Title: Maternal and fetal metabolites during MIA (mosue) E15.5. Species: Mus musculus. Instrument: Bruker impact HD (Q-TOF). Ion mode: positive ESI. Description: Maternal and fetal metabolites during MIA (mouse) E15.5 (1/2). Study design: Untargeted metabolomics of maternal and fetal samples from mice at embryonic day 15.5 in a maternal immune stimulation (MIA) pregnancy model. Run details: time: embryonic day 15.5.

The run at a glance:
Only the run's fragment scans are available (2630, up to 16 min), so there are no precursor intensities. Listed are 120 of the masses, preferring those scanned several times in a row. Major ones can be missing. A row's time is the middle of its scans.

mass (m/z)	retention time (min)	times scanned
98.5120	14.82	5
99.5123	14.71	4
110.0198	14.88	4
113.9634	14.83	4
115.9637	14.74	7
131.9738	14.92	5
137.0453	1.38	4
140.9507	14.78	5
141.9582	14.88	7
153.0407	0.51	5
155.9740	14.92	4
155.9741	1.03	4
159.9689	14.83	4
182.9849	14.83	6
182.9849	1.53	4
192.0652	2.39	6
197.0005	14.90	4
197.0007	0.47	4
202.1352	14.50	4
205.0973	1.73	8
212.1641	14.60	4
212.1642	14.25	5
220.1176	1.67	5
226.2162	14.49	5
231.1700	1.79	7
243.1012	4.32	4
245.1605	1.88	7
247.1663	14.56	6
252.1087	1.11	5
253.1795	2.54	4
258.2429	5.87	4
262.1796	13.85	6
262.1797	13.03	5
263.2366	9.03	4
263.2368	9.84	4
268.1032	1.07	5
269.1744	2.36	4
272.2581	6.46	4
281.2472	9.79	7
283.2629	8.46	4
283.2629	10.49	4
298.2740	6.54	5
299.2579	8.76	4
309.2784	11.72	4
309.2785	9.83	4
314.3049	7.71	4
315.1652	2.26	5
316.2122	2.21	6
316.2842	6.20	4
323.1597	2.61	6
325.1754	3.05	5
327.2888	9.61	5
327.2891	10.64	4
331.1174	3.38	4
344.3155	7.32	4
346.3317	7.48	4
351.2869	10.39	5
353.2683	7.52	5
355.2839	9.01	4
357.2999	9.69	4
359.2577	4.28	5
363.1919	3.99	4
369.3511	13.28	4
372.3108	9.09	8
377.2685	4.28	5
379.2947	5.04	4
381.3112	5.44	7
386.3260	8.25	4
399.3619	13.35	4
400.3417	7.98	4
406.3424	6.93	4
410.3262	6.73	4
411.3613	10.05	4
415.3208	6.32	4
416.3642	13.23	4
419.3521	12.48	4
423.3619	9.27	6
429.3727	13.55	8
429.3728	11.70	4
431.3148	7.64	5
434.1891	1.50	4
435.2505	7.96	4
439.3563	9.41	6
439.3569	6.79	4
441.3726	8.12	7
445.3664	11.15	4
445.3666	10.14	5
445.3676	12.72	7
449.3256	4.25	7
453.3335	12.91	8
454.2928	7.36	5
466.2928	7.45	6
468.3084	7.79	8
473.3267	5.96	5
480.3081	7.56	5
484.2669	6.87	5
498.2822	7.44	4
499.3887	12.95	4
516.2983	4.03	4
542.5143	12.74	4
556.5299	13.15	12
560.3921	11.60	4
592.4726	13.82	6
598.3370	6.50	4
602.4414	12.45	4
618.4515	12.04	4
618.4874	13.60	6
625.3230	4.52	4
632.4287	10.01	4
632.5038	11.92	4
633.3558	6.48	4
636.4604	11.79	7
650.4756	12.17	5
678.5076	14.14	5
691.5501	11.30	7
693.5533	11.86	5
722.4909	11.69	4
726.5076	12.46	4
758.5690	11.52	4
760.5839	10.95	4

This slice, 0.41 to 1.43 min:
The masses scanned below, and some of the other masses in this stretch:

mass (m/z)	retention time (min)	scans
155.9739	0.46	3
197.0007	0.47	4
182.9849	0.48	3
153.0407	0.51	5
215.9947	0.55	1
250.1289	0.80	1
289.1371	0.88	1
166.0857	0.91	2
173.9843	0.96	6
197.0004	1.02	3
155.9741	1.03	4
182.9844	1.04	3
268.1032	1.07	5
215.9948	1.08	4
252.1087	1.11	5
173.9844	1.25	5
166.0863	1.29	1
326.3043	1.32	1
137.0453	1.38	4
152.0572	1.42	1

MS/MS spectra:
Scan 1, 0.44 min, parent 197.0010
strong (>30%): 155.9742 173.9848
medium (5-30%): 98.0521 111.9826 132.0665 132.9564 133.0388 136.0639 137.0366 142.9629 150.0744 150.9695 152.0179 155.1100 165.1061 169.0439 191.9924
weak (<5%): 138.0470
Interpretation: Reads as inorganic or metal-containing ion.

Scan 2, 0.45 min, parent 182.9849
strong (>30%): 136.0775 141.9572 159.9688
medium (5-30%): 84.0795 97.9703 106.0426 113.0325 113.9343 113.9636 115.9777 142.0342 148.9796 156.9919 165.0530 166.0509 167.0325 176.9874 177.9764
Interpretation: Reads as inorganic or metal-containing ion.

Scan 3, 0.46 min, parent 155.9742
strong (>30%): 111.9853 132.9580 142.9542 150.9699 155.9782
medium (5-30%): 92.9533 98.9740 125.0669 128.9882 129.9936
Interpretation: Reads as inorganic or metal-containing ion.

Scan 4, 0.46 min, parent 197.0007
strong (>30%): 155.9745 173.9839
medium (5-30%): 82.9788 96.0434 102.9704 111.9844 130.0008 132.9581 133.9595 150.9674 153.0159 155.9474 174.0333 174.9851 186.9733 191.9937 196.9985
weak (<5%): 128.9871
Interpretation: Reads as inorganic or metal-containing ion.

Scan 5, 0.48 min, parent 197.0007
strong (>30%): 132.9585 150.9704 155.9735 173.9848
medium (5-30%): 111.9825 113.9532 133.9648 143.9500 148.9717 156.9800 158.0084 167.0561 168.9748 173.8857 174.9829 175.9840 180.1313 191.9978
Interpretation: Reads as inorganic or metal-containing ion.

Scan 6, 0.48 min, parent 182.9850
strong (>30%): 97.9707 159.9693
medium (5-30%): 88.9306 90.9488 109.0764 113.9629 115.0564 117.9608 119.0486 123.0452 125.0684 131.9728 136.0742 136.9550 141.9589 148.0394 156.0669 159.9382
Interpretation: Reads as inorganic or metal-containing ion. A better scan would help confirm this.

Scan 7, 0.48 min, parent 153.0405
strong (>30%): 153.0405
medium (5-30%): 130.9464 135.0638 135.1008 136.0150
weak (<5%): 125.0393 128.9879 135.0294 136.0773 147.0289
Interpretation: Tentative composition C5H5N4O2+.

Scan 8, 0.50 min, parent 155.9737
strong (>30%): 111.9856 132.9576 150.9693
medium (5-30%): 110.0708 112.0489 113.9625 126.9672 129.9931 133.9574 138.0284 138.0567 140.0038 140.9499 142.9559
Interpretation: Reads as inorganic or metal-containing ion.

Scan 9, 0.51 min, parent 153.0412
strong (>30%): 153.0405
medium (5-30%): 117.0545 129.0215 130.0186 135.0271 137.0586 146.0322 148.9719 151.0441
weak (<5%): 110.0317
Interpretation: Tentative composition C5H5N4O2+. A better scan would help confirm this.

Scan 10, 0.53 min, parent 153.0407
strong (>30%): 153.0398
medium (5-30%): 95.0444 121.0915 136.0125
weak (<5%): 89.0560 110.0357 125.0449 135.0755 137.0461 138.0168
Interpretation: Tentative composition C5H5N4O2+.

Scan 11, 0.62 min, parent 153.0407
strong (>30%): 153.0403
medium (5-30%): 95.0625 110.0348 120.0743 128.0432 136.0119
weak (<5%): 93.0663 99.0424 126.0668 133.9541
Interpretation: Tentatively Oxypurinol, O=c1nc2[nH][nH]cc-2c(=O)[nH]1 (C5H4N4O2, [M+H]+).

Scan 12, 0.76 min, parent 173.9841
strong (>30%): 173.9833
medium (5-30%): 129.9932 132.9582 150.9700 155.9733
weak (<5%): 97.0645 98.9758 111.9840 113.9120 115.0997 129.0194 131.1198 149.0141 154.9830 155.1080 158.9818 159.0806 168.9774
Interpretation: Reads as inorganic or metal-containing ion.

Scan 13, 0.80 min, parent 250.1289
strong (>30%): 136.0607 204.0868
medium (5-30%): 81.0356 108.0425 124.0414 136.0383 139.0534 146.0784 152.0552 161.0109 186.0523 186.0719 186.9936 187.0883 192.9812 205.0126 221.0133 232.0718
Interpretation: Precursor loses C2H6O to 204.0868. Tentative formulas, best first: C10H20NO6+, score 0.15.

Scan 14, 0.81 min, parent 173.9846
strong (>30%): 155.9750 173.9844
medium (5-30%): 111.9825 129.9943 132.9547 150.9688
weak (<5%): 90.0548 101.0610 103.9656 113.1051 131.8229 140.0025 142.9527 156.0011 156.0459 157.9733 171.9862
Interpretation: Reads as inorganic or metal-containing ion.

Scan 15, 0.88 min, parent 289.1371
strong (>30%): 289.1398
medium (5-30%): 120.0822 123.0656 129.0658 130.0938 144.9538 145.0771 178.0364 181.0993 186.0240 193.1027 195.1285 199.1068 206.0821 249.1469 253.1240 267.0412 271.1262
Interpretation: Precursor loses H2O to 271.1262.

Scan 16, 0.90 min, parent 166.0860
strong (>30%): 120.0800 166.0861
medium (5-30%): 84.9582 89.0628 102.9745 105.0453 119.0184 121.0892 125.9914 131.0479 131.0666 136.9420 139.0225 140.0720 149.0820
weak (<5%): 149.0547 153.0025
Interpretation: The ion is C9H12NO2+.
Possible structures (probability): Cinnamic acid, O=C(O)C=Cc1ccccc1 as [M+NH4]+ 21% | Phenylalanine, NC(Cc1ccccc1)C(=O)O as [M+H]+ 9% | none of these 70%
Fragment ions: 120.0800: C8H10N+ | 166.0861: precursor

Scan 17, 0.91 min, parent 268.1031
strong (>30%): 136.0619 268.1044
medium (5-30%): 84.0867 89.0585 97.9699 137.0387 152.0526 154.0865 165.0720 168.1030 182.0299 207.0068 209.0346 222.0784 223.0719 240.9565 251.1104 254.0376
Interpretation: Tentative composition C10H14N5O4+. A better scan would help confirm this.

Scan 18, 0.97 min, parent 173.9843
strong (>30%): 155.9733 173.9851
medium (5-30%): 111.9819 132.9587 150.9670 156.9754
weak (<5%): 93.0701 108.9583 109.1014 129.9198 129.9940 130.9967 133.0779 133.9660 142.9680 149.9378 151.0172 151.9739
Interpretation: Reads as inorganic or metal-containing ion.

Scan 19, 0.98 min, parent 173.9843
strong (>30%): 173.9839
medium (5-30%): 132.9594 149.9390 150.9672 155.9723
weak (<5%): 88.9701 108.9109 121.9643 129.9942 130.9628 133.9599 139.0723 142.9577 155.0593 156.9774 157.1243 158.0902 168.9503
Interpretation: Reads as inorganic or metal-containing ion.

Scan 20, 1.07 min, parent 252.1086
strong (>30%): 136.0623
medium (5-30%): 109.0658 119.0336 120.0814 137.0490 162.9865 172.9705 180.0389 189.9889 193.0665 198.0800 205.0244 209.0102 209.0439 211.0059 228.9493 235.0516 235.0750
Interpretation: Ion C10H14N5O3+, likely [M+H]+ of C10H13N5O3; structure open.
Possible structures for C10H13N5O3 [M+H]+ (probability): cordycepin, Nc1ncnc2c1ncn2C1OC(CO)CC1O 34% | 5'-deoxyadenosine, CC1OC(n2cnc3c(N)ncnc32)C(O)C1O 10% | Oxetanocin A, Nc1ncnc2c1ncn2C1OC(CO)C1CO 4% | none of these 52%
Fragment ions: 120.0814: C8H10N+ | 136.0623: C5H6N5+

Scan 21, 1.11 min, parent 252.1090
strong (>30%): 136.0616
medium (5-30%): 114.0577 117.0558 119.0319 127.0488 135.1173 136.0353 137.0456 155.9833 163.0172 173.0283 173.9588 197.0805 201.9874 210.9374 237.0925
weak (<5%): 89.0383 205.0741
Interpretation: Ion C10H14N5O3+, likely [M+H]+ of C10H13N5O3; structure open. Likely class: Imidazopyrimidines.
Possible structures for C10H13N5O3 [M+H]+ (probability): cordycepin, Nc1ncnc2c1ncn2C1OC(CO)CC1O 19% | 5'-deoxyadenosine, CC1OC(n2cnc3c(N)ncnc32)C(O)C1O 10% | Deoxyadenosine, Nc1ncnc2c1ncn2C1CC(O)C(CO)O1 8% | Oxetanocin A, Nc1ncnc2c1ncn2C1OC(CO)C1CO 5% | none of these 58%
Fragment ions: 89.0383: C7H5+ | 136.0616: C5H6N5+ | 137.0456: C5H5N4O+

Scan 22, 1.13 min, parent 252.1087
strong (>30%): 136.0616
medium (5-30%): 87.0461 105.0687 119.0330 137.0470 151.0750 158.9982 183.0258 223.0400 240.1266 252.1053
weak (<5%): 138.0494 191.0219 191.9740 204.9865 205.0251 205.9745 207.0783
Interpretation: Ion C10H14N5O3+, likely [M+H]+ of C10H13N5O3; structure open.
Possible structures for C10H13N5O3 [M+H]+ (probability): cordycepin, Nc1ncnc2c1ncn2C1OC(CO)CC1O 21% | 5'-deoxyadenosine, CC1OC(n2cnc3c(N)ncnc32)C(O)C1O 10% | Oxetanocin A, Nc1ncnc2c1ncn2C1OC(CO)C1CO 6% | Nc1ncnc2c1ncn2C1OCC(CO)C1O 3% | none of these 60%
Fragment ions: 136.0616: C5H6N5+ | 137.0470: C7H7NO2+•

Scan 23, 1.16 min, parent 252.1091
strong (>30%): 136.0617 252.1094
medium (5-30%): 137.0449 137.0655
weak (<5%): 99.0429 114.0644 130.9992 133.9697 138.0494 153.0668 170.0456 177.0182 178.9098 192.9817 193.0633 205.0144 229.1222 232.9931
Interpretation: Ion C10H14N5O3+, likely [M+H]+ of C10H13N5O3; structure open.
Possible structures for C10H13N5O3 [M+H]+ (probability): cordycepin, Nc1ncnc2c1ncn2C1OC(CO)CC1O 25% | Oxetanocin A, Nc1ncnc2c1ncn2C1OC(CO)C1CO 5% | 5'-deoxyadenosine, CC1OC(n2cnc3c(N)ncnc32)C(O)C1O 5% | Deoxyadenosine, Nc1ncnc2c1ncn2C1CC(O)C(CO)O1 5% | none of these 60%
Fragment ions: 136.0617: C5H6N5+ | 137.0449: C5H5N4O+ | 252.1094: precursor

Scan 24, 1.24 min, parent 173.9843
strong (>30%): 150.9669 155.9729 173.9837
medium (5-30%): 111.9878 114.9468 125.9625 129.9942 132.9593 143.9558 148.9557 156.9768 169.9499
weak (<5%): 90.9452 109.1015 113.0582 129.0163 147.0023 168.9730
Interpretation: Reads as inorganic or metal-containing ion.

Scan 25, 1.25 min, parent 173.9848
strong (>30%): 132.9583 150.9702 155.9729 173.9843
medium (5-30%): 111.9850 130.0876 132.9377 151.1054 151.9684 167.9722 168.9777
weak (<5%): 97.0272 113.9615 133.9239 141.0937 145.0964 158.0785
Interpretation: Reads as inorganic or metal-containing ion.

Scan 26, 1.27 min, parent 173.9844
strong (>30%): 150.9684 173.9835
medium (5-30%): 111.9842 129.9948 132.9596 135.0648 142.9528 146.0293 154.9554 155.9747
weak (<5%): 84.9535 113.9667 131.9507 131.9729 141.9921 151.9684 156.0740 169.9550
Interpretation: Reads as inorganic or metal-containing ion.

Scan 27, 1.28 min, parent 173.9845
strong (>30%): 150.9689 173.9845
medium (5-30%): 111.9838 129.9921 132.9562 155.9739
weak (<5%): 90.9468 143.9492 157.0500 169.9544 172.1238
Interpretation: Reads as inorganic or metal-containing ion.

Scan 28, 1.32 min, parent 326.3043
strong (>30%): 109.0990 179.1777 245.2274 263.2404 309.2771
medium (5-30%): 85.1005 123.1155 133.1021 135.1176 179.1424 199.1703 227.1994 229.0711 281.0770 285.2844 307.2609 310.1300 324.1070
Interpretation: Tentative composition C20H40NO2+. Much of the strong signal is not assigned to this ion.

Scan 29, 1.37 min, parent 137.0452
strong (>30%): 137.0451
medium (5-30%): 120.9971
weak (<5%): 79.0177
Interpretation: Tentative composition C5H5N4O+. A better scan would help confirm this.

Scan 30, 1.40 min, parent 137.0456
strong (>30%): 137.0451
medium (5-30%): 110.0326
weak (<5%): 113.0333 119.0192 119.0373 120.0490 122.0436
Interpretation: Tentative composition C5H5N4O+.

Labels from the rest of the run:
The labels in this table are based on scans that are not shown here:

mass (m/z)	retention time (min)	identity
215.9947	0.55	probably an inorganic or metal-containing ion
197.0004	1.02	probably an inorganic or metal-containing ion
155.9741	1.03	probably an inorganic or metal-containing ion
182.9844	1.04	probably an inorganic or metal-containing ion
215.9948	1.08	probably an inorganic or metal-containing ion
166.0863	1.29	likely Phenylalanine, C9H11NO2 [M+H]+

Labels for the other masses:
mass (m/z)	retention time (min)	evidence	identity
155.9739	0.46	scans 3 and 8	probably an inorganic or metal-containing ion
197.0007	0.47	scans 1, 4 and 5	probably an inorganic or metal-containing ion
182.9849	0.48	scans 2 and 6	probably an inorganic or metal-containing ion
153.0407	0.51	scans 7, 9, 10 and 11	tentatively Oxypurinol, C5H4N4O2 [M+H]+
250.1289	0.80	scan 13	unknown
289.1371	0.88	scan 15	unknown
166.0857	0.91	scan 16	C9H12NO2+
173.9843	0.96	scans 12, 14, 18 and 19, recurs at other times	probably an inorganic or metal-containing ion (perhaps background, or a peak's tail)
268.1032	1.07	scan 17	tentatively C10H14N5O4+
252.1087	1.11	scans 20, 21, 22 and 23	probably C10H13N5O3 [M+H]+
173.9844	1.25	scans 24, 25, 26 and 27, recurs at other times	probably an inorganic or metal-containing ion (perhaps background, or a peak's tail)
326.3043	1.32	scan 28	tentatively C20H40NO2+ (the spectrum may be mixed)
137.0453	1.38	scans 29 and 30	tentatively C5H5N4O+
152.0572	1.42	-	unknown